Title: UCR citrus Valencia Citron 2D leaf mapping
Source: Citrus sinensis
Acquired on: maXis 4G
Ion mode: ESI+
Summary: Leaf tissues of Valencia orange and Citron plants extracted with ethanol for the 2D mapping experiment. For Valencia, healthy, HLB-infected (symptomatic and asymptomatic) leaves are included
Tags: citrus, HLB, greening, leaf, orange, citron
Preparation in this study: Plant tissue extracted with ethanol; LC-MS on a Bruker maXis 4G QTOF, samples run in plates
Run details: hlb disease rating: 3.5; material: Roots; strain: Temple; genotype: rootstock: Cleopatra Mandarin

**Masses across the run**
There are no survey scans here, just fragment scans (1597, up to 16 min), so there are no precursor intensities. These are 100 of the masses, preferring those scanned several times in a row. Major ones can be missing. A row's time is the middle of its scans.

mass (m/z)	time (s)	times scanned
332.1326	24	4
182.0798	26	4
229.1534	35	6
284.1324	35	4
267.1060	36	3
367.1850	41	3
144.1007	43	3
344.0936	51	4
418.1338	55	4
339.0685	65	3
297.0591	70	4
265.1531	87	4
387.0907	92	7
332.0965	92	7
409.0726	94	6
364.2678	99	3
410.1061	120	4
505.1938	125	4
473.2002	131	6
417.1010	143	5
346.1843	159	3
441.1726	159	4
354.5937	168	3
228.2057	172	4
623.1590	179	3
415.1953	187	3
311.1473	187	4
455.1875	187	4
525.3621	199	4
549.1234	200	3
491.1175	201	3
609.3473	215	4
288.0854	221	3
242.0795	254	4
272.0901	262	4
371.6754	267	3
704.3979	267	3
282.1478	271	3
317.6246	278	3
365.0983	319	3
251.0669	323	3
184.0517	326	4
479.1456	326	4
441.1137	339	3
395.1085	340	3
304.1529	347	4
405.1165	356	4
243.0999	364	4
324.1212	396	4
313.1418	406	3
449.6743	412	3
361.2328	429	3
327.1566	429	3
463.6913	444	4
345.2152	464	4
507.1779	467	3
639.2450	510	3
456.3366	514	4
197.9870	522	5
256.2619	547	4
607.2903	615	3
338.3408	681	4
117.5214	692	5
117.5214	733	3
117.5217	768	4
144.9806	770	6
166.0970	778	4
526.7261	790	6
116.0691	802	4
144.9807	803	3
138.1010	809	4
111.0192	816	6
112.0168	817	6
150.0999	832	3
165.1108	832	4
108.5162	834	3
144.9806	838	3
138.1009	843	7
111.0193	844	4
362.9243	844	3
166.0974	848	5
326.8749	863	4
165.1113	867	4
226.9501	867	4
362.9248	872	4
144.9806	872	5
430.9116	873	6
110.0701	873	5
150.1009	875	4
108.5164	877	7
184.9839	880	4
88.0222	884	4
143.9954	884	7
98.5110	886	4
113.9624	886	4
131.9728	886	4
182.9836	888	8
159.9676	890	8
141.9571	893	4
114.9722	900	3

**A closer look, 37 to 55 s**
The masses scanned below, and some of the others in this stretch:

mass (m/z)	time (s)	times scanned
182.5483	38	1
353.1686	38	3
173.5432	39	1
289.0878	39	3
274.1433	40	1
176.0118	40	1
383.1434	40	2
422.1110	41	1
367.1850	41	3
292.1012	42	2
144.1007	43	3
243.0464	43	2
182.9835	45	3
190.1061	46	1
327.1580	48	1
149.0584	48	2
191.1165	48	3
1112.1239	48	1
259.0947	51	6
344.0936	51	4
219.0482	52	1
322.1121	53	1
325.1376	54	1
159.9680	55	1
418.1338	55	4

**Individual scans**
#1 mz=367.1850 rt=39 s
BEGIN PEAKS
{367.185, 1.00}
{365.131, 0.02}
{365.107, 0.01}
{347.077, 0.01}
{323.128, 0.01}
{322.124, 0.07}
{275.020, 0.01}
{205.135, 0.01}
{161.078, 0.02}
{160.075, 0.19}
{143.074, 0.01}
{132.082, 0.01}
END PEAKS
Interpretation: Ion formula probably C18H27N2O6+. This scan alone may not settle the call. Confidence 0.81.
Peak assignments: 160.075 = C10H10NO+ | 322.124 = C16H20NO6+ | 367.185 = C18H27N2O6+ (precursor)
Structure candidates for C18H26N2O6 [M+H]+, most likely first: CN(C)CCc1c[nH]c2ccc(OC3OC(CO)C(O)C(O)C3O)cc12: 0.10 | not listed: 0.90

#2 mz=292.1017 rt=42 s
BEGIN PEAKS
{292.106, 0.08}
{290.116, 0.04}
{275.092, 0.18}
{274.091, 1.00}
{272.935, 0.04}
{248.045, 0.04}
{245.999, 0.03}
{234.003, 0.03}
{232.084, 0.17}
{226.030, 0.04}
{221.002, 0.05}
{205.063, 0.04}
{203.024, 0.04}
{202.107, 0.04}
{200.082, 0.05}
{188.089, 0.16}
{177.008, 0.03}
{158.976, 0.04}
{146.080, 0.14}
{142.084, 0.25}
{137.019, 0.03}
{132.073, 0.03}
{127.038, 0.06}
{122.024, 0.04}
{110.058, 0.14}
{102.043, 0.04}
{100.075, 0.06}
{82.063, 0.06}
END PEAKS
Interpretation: C11H18NO8+; most likely C11H17NO8 as [M+H]+. No structure assigned. This scan alone may not settle the call. Confidence 0.84.
Peak assignments: 82.063 = C5H8N+ | 100.075 = C5H10NO+ | 127.038 = C6H7O3+ | 146.080 = C6H12NO3+ | 202.107 = C9H16NO4+ | 274.091 = C11H16NO7+
Structure candidates, most likely first: 5-N-Acetyl-2-deoxy-2,3-didehydro-neuraminic acid, CC(=O)NC1C(O)C=C(C(=O)O)OC1C(O)C(O)CO as [M+H]+: 0.38 | N-acetylneuraminate, CC(=O)NC1C(O)CC(O)(C(=O)O)OC1C(O)C(O)CO as [M+H-H2O]+: 0.11 | N-acetyl-2,7-anhydro-alpha-neuraminic acid, CC(=O)NC1C(O)CC2(C(=O)O)OC(C(O)CO)C1O2 as [M+H]+: 0.06 | not listed: 0.45

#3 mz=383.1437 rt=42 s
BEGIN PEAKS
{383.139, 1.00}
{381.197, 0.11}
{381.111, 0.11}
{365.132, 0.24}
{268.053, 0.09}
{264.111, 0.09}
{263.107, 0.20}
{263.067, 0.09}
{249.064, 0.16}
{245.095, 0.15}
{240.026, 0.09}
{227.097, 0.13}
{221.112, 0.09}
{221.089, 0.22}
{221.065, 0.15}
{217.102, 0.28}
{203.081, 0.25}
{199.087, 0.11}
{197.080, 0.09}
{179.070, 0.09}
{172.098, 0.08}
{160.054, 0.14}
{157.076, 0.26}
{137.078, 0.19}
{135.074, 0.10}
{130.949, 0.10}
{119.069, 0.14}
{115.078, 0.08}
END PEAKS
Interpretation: C17H23N2O8+; most likely C17H22N2O8 as [M+H]+. No structure assigned. This scan alone may not settle the call. Confidence 0.81.
Peak assignments: 119.069 = C5H11O3+ | 157.076 = C10H9N2+ | 172.098 = C11H12N2+• | 179.070 = C10H11O3+ | 197.080 = C10H13O4+ | 203.081 = C11H11N2O2+ | 221.065 = C8H13O7+ | 221.089 = C11H13N2O3+ | 221.112 = C8H17N2O5+ | 240.026 = C10H8O7+• | 245.095 = C6H17N2O8+ | 249.064 = C15H9N2O2+ | 365.132 = C17H21N2O7+ | 383.139 = C17H23N2O8+ (precursor)

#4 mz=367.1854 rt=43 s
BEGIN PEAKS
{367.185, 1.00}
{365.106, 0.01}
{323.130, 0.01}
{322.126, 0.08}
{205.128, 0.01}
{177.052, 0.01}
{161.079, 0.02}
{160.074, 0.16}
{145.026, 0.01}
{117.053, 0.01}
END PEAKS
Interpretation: Tentatively CN(C)CCc1c[nH]c2ccc(OC3OC(CO)C(O)C(O)C3O)cc12 or a related isomer (C18H26N2O6, [M+H]+). Confidence 0.54.
Peak assignments: 160.074 = C10H10NO+ | 177.052 = C10H9O3+ | 322.126 = C16H20NO6+ | 367.185 = C18H27N2O6+ (precursor)

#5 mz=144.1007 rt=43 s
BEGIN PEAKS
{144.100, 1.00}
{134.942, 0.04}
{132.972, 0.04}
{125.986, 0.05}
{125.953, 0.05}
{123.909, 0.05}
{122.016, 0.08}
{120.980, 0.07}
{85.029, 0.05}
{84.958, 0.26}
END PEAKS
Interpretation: Ion formula probably C7H14NO2+.

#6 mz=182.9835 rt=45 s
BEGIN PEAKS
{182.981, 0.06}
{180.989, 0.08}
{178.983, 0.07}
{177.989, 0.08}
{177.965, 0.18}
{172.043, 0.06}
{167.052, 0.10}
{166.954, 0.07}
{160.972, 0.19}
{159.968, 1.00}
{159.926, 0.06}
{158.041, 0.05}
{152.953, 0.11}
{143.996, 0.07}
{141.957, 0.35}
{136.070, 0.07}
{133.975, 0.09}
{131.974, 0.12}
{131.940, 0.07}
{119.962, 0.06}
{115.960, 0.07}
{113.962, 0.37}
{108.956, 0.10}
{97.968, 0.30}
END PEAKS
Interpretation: Reads as inorganic or metal-containing ion. Confidence 0.80.

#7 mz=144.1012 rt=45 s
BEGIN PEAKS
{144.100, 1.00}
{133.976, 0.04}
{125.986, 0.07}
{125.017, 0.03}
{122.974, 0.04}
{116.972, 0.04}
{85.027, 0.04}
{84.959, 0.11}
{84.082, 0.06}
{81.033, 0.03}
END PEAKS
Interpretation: Ion formula probably C7H14NO2+.

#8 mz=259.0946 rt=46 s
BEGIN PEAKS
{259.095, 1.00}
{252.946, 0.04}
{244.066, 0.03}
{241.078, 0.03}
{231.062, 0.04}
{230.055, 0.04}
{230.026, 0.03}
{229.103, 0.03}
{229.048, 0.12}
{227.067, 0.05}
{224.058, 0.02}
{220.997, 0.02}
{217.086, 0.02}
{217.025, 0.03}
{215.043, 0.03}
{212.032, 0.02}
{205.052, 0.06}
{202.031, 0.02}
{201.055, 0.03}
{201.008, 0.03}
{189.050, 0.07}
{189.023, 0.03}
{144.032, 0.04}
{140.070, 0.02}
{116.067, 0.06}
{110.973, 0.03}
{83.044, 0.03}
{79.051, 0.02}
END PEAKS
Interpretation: Ion formula probably C15H15O4+.

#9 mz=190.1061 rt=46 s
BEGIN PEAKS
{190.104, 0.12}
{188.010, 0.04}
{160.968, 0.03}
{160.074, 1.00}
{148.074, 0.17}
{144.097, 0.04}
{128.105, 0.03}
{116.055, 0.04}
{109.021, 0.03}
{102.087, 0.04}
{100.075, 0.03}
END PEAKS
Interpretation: Ion formula probably C8H16NO4+. This spectrum alone may not be enough to confirm it.

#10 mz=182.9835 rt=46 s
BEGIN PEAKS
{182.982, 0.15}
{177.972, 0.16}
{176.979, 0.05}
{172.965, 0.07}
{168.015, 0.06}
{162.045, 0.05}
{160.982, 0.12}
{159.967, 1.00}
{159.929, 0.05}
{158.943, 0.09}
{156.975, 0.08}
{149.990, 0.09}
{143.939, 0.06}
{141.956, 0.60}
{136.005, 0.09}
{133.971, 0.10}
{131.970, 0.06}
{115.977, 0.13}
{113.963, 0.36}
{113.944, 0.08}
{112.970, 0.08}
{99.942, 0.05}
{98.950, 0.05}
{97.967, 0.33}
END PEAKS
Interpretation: Reads as inorganic or metal-containing ion. Confidence 0.80.

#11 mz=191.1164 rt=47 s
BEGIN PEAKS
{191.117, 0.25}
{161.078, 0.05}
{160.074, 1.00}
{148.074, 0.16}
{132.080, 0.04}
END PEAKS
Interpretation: The ion is C11H15N2O+. Confidence 1.00. Class: Indoles and derivatives.
Peak assignments: 132.080 = C9H10N+ | 148.074 = C9H10NO+ | 160.074 = C10H10NO+ | 191.117 = C11H15N2O+ (precursor)

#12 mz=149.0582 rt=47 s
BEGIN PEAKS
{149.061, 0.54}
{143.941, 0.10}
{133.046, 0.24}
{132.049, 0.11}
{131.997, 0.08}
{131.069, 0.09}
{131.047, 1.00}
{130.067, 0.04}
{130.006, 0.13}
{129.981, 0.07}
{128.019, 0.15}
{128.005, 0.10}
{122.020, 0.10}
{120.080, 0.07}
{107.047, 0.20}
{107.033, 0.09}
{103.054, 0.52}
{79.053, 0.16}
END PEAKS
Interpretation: C9H9O2+; most likely C9H8O2 as [M+H]+. No structure assigned. Confidence 0.96.
Peak assignments: 79.053 = C6H7+ | 103.054 = C8H7+ | 107.047 = C7H7O+ | 131.047 = C9H7O+
Structure candidates for C9H8O2 [M+H]+, most likely first: Cinnamic acid, O=C(O)C=Cc1ccccc1: 0.19 | not listed: 0.81

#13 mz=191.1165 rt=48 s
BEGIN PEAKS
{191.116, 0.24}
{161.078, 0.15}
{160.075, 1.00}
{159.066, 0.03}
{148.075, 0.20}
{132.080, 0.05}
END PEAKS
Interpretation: The ion is C11H15N2O+. Confidence 1.00. Class: Indoles and derivatives.
Peak assignments: 132.080 = C9H10N+ | 148.075 = C9H10NO+ | 160.075 = C10H10NO+ | 191.116 = C11H15N2O+ (precursor)

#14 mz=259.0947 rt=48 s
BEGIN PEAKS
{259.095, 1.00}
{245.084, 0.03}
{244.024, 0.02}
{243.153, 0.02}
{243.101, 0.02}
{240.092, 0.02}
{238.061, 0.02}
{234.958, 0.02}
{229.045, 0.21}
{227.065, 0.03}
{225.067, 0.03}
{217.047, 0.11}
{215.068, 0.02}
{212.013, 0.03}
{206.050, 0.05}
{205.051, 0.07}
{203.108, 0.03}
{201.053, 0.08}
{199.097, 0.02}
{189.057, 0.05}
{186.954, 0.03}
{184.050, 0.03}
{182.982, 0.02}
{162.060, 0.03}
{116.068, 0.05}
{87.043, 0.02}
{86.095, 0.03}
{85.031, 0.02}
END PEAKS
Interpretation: Losses from the precursor: C3H6 to 217.047. Low-mass fragments fit 87.043 C4H7O2+, 86.095 C5H12N+.

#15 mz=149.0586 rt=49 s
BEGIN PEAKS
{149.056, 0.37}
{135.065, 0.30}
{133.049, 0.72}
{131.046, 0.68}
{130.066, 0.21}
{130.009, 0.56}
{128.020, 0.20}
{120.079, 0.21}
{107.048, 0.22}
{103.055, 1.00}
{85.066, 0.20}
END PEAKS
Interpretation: Losses from the precursor: C2H2O to 107.048. Low-mass fragments fit 103.055 C8H7+.

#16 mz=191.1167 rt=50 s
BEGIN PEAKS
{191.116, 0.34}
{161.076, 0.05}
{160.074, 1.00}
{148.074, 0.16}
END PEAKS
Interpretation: C11H15N2O+; most likely C11H14N2O as [M+H]+. No structure assigned. Confidence 0.93. Class: Indoles and derivatives. This scan alone may not settle the call.
Peak assignments: 148.074 = C9H10NO+ | 160.074 = C10H10NO+ | 191.116 = C11H15N2O+ (precursor)
Structure candidates for C11H14N2O [M+H]+, most likely first: N-Methylserotonin, CNCCc1c[nH]c2ccc(O)cc12: 0.22 | Norpsilocin, CNCCc1c[nH]c2cccc(O)c12: 0.06 | alline, CN1CCC2(O)c3ccccc3NC12: 0.04 | not listed: 0.68

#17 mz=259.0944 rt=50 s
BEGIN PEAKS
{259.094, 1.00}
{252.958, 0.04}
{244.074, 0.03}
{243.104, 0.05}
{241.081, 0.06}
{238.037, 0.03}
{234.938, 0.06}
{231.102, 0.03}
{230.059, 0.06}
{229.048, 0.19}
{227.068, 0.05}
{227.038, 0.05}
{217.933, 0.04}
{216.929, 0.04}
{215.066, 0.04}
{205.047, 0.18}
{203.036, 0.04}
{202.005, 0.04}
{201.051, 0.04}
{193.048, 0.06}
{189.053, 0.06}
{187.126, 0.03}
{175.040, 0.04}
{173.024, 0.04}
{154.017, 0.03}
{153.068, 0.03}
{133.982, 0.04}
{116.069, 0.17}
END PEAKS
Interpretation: C15H15O4+; most likely C15H14O4 as [M+H]+. No structure assigned.

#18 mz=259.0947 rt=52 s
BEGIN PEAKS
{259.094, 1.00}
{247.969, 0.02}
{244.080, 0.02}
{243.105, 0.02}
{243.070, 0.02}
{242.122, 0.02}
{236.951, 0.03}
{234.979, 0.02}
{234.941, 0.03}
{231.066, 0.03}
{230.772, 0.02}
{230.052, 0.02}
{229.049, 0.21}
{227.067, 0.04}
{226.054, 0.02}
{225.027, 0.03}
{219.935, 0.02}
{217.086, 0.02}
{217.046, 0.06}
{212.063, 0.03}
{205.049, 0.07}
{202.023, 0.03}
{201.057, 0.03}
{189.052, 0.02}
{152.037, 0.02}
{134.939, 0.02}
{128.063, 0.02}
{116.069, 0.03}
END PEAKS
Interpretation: C15H15O4+; most likely C15H14O4 as [M+H]+. No structure assigned.

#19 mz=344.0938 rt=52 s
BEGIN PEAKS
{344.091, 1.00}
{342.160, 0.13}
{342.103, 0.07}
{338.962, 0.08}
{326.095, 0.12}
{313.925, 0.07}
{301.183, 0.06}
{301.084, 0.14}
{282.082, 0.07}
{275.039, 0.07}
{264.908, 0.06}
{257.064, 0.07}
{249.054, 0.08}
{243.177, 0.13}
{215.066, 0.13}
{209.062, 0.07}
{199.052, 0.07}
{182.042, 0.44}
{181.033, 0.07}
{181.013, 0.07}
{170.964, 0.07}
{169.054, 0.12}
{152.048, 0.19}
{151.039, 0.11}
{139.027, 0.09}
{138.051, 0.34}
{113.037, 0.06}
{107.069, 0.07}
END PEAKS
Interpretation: Losses from the precursor: C6H10O5 to 182.042. Low-mass fragments fit 107.069 C4H11O3+.

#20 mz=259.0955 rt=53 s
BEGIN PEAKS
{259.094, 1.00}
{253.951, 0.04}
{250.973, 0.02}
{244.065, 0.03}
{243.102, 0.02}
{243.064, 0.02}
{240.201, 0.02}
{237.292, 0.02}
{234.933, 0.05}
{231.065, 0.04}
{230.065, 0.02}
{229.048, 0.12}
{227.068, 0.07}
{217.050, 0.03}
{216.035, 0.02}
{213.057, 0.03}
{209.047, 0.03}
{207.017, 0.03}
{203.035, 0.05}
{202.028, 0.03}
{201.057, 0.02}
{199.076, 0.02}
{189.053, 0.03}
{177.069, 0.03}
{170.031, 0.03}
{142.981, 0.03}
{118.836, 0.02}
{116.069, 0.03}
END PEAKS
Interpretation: The ion is C15H15O4+.

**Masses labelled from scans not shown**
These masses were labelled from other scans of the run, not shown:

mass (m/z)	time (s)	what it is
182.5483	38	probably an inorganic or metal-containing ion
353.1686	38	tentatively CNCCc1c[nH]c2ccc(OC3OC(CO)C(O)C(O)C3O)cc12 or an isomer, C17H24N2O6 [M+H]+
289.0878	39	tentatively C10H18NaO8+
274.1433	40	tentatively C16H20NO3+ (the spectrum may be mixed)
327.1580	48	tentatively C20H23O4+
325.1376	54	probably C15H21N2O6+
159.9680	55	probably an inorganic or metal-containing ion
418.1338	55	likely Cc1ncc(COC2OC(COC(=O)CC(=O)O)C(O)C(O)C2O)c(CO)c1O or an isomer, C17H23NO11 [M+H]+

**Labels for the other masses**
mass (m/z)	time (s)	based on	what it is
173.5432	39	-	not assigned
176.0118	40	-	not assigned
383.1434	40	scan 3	probably C17H22N2O8 [M+H]+
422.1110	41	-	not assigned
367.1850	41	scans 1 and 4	tentatively CN(C)CCc1c[nH]c2ccc(OC3OC(CO)C(O)C(O)C3O)cc12 or an isomer, C18H26N2O6 [M+H]+
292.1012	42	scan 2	probably C11H17NO8 [M+H]+
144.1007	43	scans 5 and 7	tentatively C7H14NO2+
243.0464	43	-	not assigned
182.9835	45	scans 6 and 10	probably an inorganic or metal-containing ion
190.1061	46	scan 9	tentatively C8H16NO4+
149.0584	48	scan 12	probably C9H8O2 [M+H]+
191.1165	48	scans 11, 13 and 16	probably C11H14N2O [M+H]+
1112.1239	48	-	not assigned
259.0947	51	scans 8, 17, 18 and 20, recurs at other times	probably C15H14O4 [M+H]+ (perhaps background, or a peak's tail)
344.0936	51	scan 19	not assigned
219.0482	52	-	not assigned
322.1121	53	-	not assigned